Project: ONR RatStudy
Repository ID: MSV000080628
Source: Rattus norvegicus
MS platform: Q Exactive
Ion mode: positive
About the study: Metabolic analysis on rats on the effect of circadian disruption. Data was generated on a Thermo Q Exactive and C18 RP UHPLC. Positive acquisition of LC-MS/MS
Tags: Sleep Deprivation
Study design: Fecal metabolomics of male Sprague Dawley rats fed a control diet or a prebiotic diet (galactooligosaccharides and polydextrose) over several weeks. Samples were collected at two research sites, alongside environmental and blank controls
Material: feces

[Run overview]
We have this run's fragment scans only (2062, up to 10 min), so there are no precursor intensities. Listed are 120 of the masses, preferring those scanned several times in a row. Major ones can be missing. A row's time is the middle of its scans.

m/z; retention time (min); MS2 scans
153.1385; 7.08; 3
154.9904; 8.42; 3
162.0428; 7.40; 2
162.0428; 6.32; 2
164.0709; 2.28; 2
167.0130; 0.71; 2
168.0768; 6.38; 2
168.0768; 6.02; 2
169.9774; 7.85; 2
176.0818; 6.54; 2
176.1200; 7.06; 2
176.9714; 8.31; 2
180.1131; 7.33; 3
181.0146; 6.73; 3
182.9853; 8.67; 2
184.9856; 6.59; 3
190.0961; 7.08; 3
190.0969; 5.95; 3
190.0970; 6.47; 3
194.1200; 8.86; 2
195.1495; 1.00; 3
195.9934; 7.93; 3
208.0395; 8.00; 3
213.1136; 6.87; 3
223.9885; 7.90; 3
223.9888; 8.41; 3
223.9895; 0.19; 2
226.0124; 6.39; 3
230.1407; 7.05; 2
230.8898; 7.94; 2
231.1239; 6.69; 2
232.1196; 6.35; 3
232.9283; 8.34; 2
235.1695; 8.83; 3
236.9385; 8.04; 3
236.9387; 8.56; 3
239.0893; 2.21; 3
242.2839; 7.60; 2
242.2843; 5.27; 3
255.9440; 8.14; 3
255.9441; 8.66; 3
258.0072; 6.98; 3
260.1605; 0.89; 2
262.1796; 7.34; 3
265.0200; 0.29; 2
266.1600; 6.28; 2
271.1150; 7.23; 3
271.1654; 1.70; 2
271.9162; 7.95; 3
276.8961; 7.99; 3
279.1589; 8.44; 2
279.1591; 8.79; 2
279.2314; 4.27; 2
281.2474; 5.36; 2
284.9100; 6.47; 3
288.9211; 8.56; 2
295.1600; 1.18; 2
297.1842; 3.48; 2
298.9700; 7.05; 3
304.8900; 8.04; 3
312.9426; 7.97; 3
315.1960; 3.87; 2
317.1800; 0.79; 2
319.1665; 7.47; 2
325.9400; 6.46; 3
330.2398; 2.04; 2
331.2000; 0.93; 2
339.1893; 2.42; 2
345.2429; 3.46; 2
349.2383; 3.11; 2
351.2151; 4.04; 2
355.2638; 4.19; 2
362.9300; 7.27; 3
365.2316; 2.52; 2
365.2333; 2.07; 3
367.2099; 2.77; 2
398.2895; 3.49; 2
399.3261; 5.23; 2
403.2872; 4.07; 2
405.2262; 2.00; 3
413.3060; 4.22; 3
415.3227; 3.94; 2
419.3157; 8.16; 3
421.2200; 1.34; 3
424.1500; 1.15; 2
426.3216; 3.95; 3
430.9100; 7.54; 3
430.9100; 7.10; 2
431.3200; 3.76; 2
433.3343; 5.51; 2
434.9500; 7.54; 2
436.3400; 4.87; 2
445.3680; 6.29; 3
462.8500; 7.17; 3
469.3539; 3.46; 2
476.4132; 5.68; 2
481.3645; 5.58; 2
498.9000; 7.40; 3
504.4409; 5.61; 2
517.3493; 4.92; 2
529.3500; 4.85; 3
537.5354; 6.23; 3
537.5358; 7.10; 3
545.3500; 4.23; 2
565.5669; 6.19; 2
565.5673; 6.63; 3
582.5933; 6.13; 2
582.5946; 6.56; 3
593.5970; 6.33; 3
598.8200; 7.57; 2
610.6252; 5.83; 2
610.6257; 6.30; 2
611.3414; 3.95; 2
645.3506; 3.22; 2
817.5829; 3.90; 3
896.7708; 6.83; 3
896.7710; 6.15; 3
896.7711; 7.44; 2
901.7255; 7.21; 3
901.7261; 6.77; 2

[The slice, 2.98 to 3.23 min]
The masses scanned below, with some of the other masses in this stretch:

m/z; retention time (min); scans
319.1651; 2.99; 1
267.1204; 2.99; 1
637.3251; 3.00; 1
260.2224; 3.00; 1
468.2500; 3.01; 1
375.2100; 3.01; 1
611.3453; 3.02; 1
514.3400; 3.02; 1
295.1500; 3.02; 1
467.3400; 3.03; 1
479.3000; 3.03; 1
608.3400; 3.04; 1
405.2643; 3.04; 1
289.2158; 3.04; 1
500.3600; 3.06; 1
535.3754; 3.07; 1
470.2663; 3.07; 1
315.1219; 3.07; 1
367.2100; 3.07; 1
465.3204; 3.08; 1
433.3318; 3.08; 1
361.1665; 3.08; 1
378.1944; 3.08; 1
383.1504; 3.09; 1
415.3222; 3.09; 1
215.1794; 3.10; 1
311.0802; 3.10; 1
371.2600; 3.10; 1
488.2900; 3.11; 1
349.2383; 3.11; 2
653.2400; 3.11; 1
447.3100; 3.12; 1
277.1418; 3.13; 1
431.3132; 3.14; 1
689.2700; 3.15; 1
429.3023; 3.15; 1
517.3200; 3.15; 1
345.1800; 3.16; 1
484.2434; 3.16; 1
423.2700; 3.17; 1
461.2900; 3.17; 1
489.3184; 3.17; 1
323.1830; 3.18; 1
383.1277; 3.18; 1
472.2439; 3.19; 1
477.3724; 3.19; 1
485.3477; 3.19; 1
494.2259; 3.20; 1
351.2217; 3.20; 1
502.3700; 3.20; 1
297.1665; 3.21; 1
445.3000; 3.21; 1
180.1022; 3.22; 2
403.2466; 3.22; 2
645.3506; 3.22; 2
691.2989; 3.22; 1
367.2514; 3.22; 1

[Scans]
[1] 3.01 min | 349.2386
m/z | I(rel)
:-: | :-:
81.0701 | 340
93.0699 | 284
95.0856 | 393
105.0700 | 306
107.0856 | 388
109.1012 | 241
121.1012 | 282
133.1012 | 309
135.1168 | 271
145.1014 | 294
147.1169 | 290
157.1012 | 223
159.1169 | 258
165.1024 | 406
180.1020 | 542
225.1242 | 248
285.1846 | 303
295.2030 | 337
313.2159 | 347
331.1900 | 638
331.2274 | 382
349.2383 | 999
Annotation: Likely formula C21H32O4 ([M+H]+, ion C21H33O4+). (p = 0.74).
Chance of each structure for C21H32O4 [M+H]+: Alfadolone, CC12CC(=O)C3C(CCC4CC(O)CCC43C)C1CCC2C(=O)CO: 26%; COC(=O)C1CCC2C3CCC4CC(O)CCC4(C)C3C(=O)CC12C: 14%; CC(=O)C1(O)CCC2C3CCC4CC(O)CCC4(C)C3C(=O)CC21C: 12%; CC(=O)C1CCC2C3CCC4CC(O)C(O)CC4(C)C3C(=O)CC12C: 5%; none of these: 43%
Assigned peaks: 81.0701 = C6H9+; 93.0699 = C7H9+; 95.0856 = C7H11+; 105.0700 = C8H9+; 107.0856 = C8H11+; 109.1012 = C8H13+; 121.1012 = C9H13+; 133.1012 = C10H13+; 135.1168 = C10H15+; 145.1014 = C11H13+; 147.1169 = C11H15+; 157.1012 = C12H13+; 159.1169 = C12H15+; 285.1846 = C19H25O2+; 313.2159 = C21H29O2+; 331.2274 = C21H31O3+; 349.2383 = C21H33O4+ (precursor)

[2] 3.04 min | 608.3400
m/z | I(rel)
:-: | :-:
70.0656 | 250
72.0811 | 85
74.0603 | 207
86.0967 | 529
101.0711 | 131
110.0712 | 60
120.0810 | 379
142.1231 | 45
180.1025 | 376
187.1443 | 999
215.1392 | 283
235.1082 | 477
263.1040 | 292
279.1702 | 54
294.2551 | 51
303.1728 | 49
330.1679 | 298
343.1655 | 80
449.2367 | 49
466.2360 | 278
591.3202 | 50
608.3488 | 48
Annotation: By mass alone: 120.0810 C8H10N+, 110.0712 C5H8N3+, 101.0711 C4H9N2O+, 86.0967 C5H12N+, 74.0603 C3H8NO+, 72.0811 C4H10N+, 70.0656 C4H8N+. Possible markers: 120.0810 (phenylalanine immonium), 86.0967 (leucine or isoleucine immonium), 70.0656 (proline immonium).

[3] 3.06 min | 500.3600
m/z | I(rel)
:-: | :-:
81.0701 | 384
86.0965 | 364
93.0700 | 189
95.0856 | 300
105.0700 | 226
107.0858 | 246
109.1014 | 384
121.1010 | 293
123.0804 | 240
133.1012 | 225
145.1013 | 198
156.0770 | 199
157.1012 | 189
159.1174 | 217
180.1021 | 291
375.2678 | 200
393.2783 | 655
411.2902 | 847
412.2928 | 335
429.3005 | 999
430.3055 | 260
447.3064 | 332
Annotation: The ion is C27H50NO7+. (p = 0.95). Likely class: Steroids and steroid derivatives.
Assigned peaks: 81.0701 = C6H9+; 93.0700 = C7H9+; 95.0856 = C7H11+; 105.0700 = C8H9+; 107.0858 = C8H11+; 109.1014 = C8H13+; 121.1010 = C9H13+; 123.0804 = C8H11O+; 133.1012 = C10H13+; 145.1013 = C11H13+; 157.1012 = C12H13+; 159.1174 = C12H15+; 180.1021 = C10H14NO2+; 411.2902 = C27H39O3+; 429.3005 = C27H41O4+

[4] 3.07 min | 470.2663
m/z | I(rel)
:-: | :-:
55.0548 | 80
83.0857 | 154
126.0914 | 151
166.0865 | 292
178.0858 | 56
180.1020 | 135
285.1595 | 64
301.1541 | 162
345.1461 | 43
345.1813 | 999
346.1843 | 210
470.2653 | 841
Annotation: By mass alone: 83.0857 C6H11+, 55.0548 C4H7+.

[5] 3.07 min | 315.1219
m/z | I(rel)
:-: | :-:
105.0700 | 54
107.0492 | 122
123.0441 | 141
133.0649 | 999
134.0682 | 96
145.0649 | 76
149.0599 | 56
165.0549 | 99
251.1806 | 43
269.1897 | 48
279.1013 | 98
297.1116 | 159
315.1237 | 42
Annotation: Likely formula C18H18O5 ([M+H]+, ion C18H19O5+). (p = 0.96). Likely class: Furanoid lignans.
Chance of each structure for C18H18O5 [M+H]+: 5-Hydroxyenterolactone, O=C1OCC(Cc2cccc(O)c2)C1Cc1cc(O)cc(O)c1: 26%; 4'-Hydroxyenterolactone, O=C1OCC(Cc2ccc(O)c(O)c2)C1Cc1cccc(O)c1: 10%; 4-Hydroxyenterolactone, O=C1OCC(Cc2cccc(O)c2)C1Cc1ccc(O)c(O)c1: 8%; 6'-Hydroxyenterolactone, O=C1OCC(Cc2cc(O)ccc2O)C1Cc1cccc(O)c1: 4%; 6-Hydroxyenterolactone, O=C1OCC(Cc2cccc(O)c2)C1Cc1cc(O)ccc1O: 4%; none of these: 48%
Assigned peaks: 105.0700 = C8H9+; 107.0492 = C7H7O+; 123.0441 = C7H7O2+; 133.0649 = C9H9O+; 145.0649 = C10H9O+; 149.0599 = C9H9O2+; 165.0549 = C9H9O3+; 279.1013 = C18H15O3+; 297.1116 = C18H17O4+; 315.1237 = C18H19O5+ (precursor)

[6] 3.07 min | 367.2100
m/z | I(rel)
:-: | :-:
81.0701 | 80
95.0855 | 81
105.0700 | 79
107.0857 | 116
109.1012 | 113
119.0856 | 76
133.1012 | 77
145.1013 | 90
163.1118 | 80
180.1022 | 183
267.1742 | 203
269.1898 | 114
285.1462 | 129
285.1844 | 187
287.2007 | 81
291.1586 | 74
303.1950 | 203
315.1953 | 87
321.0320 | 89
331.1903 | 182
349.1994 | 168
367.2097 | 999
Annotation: Tentative composition C20H31O6+. This scan alone may not settle the call. (p = 0.73).
Assigned peaks: 81.0701 = C6H9+; 95.0855 = C7H11+; 105.0700 = C8H9+; 107.0857 = C8H11+; 109.1012 = C8H13+; 119.0856 = C9H11+; 133.1012 = C10H13+; 145.1013 = C11H13+; 163.1118 = C11H15O+; 267.1742 = C19H23O+; 269.1898 = C19H25O+; 285.1844 = C19H25O2+; 287.2007 = C19H27O2+; 291.1586 = C17H23O4+; 303.1950 = C19H27O3+; 331.1903 = C20H27O4+; 349.1994 = C20H29O5+; 367.2097 = C20H31O6+ (precursor)

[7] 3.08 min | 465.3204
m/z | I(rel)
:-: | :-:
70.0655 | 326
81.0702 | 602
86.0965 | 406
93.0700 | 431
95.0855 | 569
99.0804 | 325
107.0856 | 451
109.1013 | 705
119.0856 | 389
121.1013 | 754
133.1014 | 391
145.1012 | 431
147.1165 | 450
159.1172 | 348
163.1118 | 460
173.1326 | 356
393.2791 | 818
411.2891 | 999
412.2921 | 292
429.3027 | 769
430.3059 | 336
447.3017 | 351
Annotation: Neutral losses: 3 H2O to 411.2891. By mass alone: 173.1326 C13H17+, 159.1172 C12H15+, 147.1165 C11H15+, 145.1012 C11H13+, 133.1014 C10H13+, 121.1013 C9H13+, 119.0856 C9H11+, 109.1013 C8H13+, 107.0856 C8H11+, 95.0855 C7H11+, 93.0700 C7H9+, 86.0965 C5H12N+, 81.0702 C6H9+, 70.0655 C4H8N+. Possible markers: 86.0965 (leucine or isoleucine immonium), 70.0655 (proline immonium).

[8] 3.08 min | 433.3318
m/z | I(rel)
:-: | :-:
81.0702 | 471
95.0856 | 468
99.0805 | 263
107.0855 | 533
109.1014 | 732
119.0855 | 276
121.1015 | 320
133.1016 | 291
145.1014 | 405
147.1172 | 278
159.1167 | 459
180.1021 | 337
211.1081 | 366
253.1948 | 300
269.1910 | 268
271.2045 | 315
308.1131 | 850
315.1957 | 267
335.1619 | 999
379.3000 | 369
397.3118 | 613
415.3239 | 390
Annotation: Neutral losses: 2 H2O to 397.3118, 3 H2O to 379.3000. By mass alone: 159.1167 C12H15+, 147.1172 C11H15+, 145.1014 C11H13+, 133.1016 C10H13+, 121.1015 C9H13+, 119.0855 C9H11+, 109.1014 C8H13+, 107.0855 C8H11+, 95.0856 C7H11+, 81.0702 C6H9+.

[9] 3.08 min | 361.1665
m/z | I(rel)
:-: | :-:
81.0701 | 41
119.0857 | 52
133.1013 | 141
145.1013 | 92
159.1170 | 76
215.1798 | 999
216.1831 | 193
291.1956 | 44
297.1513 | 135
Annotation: Tentative composition C20H25O6+. (p = 0.74).
Assigned peaks: 81.0701 = C6H9+; 119.0857 = C9H11+; 133.1013 = C10H13+; 145.1013 = C11H13+; 159.1170 = C12H15+; 215.1798 = C16H23+

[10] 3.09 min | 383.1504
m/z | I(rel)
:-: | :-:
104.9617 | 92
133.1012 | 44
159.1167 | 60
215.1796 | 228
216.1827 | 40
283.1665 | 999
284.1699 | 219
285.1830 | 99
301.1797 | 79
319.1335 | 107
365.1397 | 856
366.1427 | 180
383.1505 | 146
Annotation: Tentative composition C17H28NaO6S+. (p = 0.64).
Assigned peaks: 104.9617 = H2NaO3S+; 133.1012 = C10H13+; 159.1167 = C12H15+; 215.1796 = C16H23+; 285.1830 = C17H26NaO2+; 319.1335 = C16H24NaO3S+; 365.1397 = C17H26NaO5S+; 383.1505 = C17H28NaO6S+ (precursor)

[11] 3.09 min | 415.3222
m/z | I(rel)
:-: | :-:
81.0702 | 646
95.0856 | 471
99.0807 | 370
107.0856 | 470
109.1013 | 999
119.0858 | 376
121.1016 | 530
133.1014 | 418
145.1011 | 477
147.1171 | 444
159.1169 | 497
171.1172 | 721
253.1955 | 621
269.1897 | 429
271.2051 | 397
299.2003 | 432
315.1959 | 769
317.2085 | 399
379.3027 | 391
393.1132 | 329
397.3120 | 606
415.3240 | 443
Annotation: Neutral losses: H2O to 397.3120, 2 H2O to 379.3027. By mass alone: 171.1172 C13H15+, 159.1169 C12H15+, 147.1171 C11H15+, 145.1011 C11H13+, 133.1014 C10H13+, 121.1016 C9H13+, 119.0858 C9H11+, 109.1013 C8H13+, 107.0856 C8H11+, 99.0807 C6H11O+, 95.0856 C7H11+, 81.0702 C6H9+.

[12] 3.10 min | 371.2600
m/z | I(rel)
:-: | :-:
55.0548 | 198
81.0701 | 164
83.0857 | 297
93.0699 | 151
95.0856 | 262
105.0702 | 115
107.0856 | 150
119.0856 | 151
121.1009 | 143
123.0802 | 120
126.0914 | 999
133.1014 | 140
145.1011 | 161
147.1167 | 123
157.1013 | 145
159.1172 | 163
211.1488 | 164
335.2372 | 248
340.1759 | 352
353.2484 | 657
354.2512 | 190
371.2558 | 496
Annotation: Likely formula C24H38O5 ([M+H-2H2O]+, ion C24H35O3+). (p = 0.74). Likely class: Steroids and steroid derivatives.
Assigned peaks: 55.0548 = C4H7+; 81.0701 = C6H9+; 83.0857 = C6H11+; 93.0699 = C7H9+; 95.0856 = C7H11+; 105.0702 = C8H9+; 107.0856 = C8H11+; 119.0856 = C9H11+; 121.1009 = C9H13+; 123.0802 = C8H11O+; 133.1014 = C10H13+; 145.1011 = C11H13+; 147.1167 = C11H15+; 157.1013 = C12H13+; 159.1172 = C12H15+; 211.1488 = C16H19+; 335.2372 = C24H31O+; 353.2484 = C24H33O2+; 371.2558 = C24H35O3+ (precursor)

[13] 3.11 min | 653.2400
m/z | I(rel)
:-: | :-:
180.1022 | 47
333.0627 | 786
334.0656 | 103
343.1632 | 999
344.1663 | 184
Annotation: Formula candidates: C26H41N2O17+ 0.34.

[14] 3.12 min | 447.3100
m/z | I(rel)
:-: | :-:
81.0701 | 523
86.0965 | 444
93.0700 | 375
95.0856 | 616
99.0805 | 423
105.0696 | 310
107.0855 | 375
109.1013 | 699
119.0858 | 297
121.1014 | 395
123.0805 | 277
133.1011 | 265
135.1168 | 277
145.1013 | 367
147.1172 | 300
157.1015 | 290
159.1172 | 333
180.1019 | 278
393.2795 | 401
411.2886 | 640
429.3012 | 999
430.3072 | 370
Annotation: Neutral losses: H2O to 429.3012, 2 H2O to 411.2886, 3 H2O to 393.2795. By mass alone: 159.1172 C12H15+, 157.1015 C12H13+, 147.1172 C11H15+, 145.1013 C11H13+, 135.1168 C10H15+, 133.1011 C10H13+, 121.1014 C9H13+, 119.0858 C9H11+, 109.1013 C8H13+, 107.0855 C8H11+, 105.0696 C8H9+, 95.0856 C7H11+, 93.0700 C7H9+, 86.0965 C5H12N+, 81.0701 C6H9+. Possible markers: 86.0965 (leucine or isoleucine immonium).

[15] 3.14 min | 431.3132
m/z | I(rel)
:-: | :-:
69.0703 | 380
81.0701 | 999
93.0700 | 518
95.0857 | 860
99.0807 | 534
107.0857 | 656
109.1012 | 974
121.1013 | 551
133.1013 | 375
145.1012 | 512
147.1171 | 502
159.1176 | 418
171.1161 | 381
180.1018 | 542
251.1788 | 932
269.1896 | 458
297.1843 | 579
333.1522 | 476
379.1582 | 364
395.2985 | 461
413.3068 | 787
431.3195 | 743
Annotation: By mass alone: 171.1161 C13H15+, 159.1176 C12H15+, 147.1171 C11H15+, 145.1012 C11H13+, 133.1013 C10H13+, 121.1013 C9H13+, 109.1012 C8H13+, 107.0857 C8H11+, 99.0807 C6H11O+, 95.0857 C7H11+, 93.0700 C7H9+, 81.0701 C6H9+, 69.0703 C5H9+.

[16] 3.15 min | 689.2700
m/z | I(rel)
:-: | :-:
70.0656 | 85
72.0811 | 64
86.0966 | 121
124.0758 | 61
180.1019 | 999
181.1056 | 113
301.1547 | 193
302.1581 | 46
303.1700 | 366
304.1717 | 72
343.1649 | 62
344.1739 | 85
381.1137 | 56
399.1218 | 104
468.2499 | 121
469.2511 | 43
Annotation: C29H45N4O13S+ fits the precursor's mass; [M+H]+ of C29H44N4O13S. Structure not assigned.
Assigned peaks: 70.0656 = C4H8N+; 72.0811 = C4H10N+; 86.0966 = C5H12N+; 124.0758 = C7H10NO+; 180.1019 = C10H14NO2+; 303.1700 = C17H23N2O3+; 344.1739 = C13H30NO7S+; 399.1218 = C17H23N2O7S+; 468.2499 = C26H34N3O5+

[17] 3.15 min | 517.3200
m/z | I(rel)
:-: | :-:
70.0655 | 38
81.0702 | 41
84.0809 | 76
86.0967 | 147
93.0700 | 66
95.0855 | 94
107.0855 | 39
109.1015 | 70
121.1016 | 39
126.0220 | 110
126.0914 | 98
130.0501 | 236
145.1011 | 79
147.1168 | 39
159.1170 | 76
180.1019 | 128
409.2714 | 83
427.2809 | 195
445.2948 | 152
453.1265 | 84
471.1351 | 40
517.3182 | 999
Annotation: By mass alone: 159.1170 C12H15+, 147.1168 C11H15+, 145.1011 C11H13+, 130.0501 C5H8NO3+, 121.1016 C9H13+, 109.1015 C8H13+, 107.0855 C8H11+, 95.0855 C7H11+, 93.0700 C7H9+, 86.0967 C5H12N+, 84.0809 C5H10N+, 81.0702 C6H9+, 70.0655 C4H8N+. Possible markers: 86.0967 (leucine or isoleucine immonium), 84.0809 (lysine or pipecolate immonium), 70.0655 (proline immonium).

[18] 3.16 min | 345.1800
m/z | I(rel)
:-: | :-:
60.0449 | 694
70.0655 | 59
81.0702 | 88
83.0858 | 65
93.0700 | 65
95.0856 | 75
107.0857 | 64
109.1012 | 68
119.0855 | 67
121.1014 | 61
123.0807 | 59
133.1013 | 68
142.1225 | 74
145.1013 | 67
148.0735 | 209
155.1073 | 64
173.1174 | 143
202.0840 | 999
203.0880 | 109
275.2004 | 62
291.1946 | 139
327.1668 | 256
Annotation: By mass alone: 155.1073 C9H15O2+, 145.1013 C11H13+, 133.1013 C10H13+, 123.0807 C8H11O+, 121.1014 C9H13+, 119.0855 C9H11+, 109.1012 C8H13+, 107.0857 C8H11+, 95.0856 C7H11+, 93.0700 C7H9+, 83.0858 C6H11+, 81.0702 C6H9+, 70.0655 C4H8N+, 60.0449 C2H6NO+.

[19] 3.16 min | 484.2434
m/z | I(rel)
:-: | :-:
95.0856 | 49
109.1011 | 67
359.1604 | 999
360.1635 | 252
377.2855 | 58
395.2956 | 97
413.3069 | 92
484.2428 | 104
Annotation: Tentative composition C26H34N3O6+. This spectrum alone may not be enough to confirm it. (p = 0.62).
Assigned peaks: 95.0856 = C7H11+; 109.1011 = C8H13+; 359.1604 = C19H23N2O5+; 484.2428 = C26H34N3O6+ (precursor)

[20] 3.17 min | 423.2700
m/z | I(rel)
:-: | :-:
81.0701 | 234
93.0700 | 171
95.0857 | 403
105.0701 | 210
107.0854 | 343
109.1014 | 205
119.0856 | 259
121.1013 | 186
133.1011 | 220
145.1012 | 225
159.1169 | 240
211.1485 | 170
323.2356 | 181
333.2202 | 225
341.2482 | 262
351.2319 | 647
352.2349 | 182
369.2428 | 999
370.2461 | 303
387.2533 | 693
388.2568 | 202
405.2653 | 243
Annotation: By mass alone: 159.1169 C12H15+, 145.1012 C11H13+, 133.1011 C10H13+, 121.1013 C9H13+, 119.0856 C9H11+, 109.1014 C8H13+, 107.0854 C8H11+, 105.0701 C8H9+, 95.0857 C7H11+, 93.0700 C7H9+, 81.0701 C6H9+.

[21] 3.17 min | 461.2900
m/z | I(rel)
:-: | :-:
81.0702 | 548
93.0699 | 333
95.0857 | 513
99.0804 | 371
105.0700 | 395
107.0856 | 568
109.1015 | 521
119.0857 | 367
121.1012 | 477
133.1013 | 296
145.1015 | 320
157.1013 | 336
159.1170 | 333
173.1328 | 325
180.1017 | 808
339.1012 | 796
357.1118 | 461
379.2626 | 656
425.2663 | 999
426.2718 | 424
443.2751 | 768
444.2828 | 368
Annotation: By mass alone: 173.1328 C13H17+, 159.1170 C12H15+, 157.1013 C12H13+, 145.1015 C11H13+, 133.1013 C10H13+, 121.1012 C9H13+, 119.0857 C9H11+, 109.1015 C8H13+, 107.0856 C8H11+, 105.0700 C8H9+, 95.0857 C7H11+, 93.0699 C7H9+, 81.0702 C6H9+.

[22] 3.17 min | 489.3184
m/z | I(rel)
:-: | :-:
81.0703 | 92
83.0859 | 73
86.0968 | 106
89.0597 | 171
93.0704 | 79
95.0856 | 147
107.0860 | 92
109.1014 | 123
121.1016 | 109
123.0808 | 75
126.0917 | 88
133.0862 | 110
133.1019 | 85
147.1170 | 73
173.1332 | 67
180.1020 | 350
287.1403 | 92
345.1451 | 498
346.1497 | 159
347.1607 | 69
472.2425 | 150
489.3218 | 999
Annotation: By mass alone: 173.1332 C13H17+, 147.1170 C11H15+, 133.1019 C10H13+, 133.0862 C6H13O3+, 126.0917 C7H12NO+, 123.0808 C8H11O+, 121.1016 C9H13+, 109.1014 C8H13+, 107.0860 C8H11+, 95.0856 C7H11+, 93.0704 C7H9+, 89.0597 C4H9O2+, 86.0968 C5H12N+, 83.0859 C6H11+, 81.0703 C6H9+. Possible markers: 133.0862 (polyethylene glycol unit), 89.0597 (polyethylene glycol unit), 86.0968 (leucine or isoleucine immonium).

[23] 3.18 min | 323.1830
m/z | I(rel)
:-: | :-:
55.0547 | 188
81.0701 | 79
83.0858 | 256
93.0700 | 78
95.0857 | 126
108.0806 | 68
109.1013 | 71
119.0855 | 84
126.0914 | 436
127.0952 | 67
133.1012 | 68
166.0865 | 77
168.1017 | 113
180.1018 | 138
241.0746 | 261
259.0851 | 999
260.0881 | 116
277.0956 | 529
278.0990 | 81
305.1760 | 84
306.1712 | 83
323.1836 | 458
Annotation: By mass alone: 133.1012 C10H13+, 119.0855 C9H11+, 109.1013 C8H13+, 108.0806 C7H10N+, 95.0857 C7H11+, 93.0700 C7H9+, 83.0858 C6H11+, 81.0701 C6H9+, 55.0547 C4H7+.

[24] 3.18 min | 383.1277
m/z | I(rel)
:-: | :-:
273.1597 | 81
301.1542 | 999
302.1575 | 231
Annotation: Formula candidates: C17H23N2O6S+ 0.09.

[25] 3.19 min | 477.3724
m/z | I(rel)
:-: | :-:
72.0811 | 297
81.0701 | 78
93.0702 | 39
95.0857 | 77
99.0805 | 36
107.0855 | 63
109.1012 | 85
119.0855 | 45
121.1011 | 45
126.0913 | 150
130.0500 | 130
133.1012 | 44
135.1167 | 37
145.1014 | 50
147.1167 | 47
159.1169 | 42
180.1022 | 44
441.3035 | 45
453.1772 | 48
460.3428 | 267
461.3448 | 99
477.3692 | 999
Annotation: Likely formula C28H48N2O4 ([M+H]+, ion C28H49N2O4+). (p = 0.81). Likely class: Steroids and steroid derivatives.
Chance of each structure for C28H48N2O4 [M+H]+: CC(CCC(=O)NCCCCN)C1CCC2C3C(=O)C(O)C4CC(O)CCC4(C)C3CCC12C (in silico): 11%; CC(CCC(=O)NCCCCN)C1CCC2C3C(=O)CC4CC(O)CCC4(C)C3CC(O)C12C (in silico): 3%; none of these: 86%
Assigned peaks: 72.0811 = C4H10N+; 81.0701 = C6H9+; 93.0702 = C7H9+; 95.0857 = C7H11+; 99.0805 = C6H11O+; 107.0855 = C8H11+; 109.1012 = C8H13+; 119.0855 = C9H11+; 121.1011 = C9H13+; 126.0913 = C7H12NO+; 130.0500 = C5H8NO3+; 133.1012 = C10H13+; 135.1167 = C10H15+; 145.1014 = C11H13+; 147.1167 = C11H15+; 159.1169 = C12H15+; 180.1022 = C10H14NO2+; 460.3428 = C28H46NO4+; 477.3692 = C28H49N2O4+ (precursor)

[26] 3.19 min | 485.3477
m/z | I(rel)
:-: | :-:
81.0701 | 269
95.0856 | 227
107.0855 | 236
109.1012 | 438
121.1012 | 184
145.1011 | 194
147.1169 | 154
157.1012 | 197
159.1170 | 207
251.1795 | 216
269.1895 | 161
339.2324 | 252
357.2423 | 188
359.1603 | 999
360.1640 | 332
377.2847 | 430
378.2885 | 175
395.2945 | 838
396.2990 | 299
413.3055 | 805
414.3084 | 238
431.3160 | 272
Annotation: Tentative composition C27H49O7+. (p = 0.59).
Assigned peaks: 81.0701 = C6H9+; 95.0856 = C7H11+; 107.0855 = C8H11+; 109.1012 = C8H13+; 121.1012 = C9H13+; 145.1011 = C11H13+; 147.1169 = C11H15+; 157.1012 = C12H13+; 159.1170 = C12H15+; 251.1795 = C19H23+; 395.2945 = C27H39O2+; 413.3055 = C27H41O3+; 431.3160 = C27H43O4+

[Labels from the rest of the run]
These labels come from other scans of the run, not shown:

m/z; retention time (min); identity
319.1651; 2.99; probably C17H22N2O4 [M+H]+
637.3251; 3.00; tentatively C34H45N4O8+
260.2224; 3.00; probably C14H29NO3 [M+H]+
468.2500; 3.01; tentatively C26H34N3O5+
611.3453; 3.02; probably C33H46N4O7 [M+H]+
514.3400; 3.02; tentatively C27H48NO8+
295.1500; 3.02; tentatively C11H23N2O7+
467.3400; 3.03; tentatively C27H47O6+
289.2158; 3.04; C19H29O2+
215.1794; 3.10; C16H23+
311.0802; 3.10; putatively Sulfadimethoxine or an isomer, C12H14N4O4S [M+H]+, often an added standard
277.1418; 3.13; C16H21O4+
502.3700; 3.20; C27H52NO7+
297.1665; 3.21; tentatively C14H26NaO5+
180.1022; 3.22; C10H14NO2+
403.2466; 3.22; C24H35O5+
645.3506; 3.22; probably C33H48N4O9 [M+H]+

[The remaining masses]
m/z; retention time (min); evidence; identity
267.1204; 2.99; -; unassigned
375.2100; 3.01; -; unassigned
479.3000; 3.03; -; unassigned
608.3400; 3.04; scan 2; unassigned
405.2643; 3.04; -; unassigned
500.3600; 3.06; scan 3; C27H50NO7+
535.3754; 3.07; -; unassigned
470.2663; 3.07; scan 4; unassigned
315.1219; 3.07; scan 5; probably C18H18O5 [M+H]+
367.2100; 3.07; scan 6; tentatively C20H31O6+
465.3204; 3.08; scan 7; unassigned
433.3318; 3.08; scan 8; unassigned
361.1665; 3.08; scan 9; tentatively C20H25O6+
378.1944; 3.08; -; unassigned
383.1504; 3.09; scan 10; tentatively C17H28NaO6S+
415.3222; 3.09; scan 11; unassigned
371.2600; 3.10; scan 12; probably C24H38O5 [M+H-2H2O]+
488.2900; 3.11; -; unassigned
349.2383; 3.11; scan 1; probably C21H32O4 [M+H]+
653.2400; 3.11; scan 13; unassigned
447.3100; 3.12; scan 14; unassigned
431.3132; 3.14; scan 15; unassigned
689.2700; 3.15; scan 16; probably C29H44N4O13S [M+H]+
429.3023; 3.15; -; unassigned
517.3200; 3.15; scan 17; unassigned
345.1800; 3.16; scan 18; unassigned
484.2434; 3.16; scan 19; tentatively C26H34N3O6+
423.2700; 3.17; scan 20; unassigned
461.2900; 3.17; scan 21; unassigned
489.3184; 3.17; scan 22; unassigned
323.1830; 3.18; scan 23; unassigned
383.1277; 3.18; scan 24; unassigned
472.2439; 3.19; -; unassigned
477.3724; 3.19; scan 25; probably C28H48N2O4 [M+H]+
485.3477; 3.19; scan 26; tentatively C27H49O7+
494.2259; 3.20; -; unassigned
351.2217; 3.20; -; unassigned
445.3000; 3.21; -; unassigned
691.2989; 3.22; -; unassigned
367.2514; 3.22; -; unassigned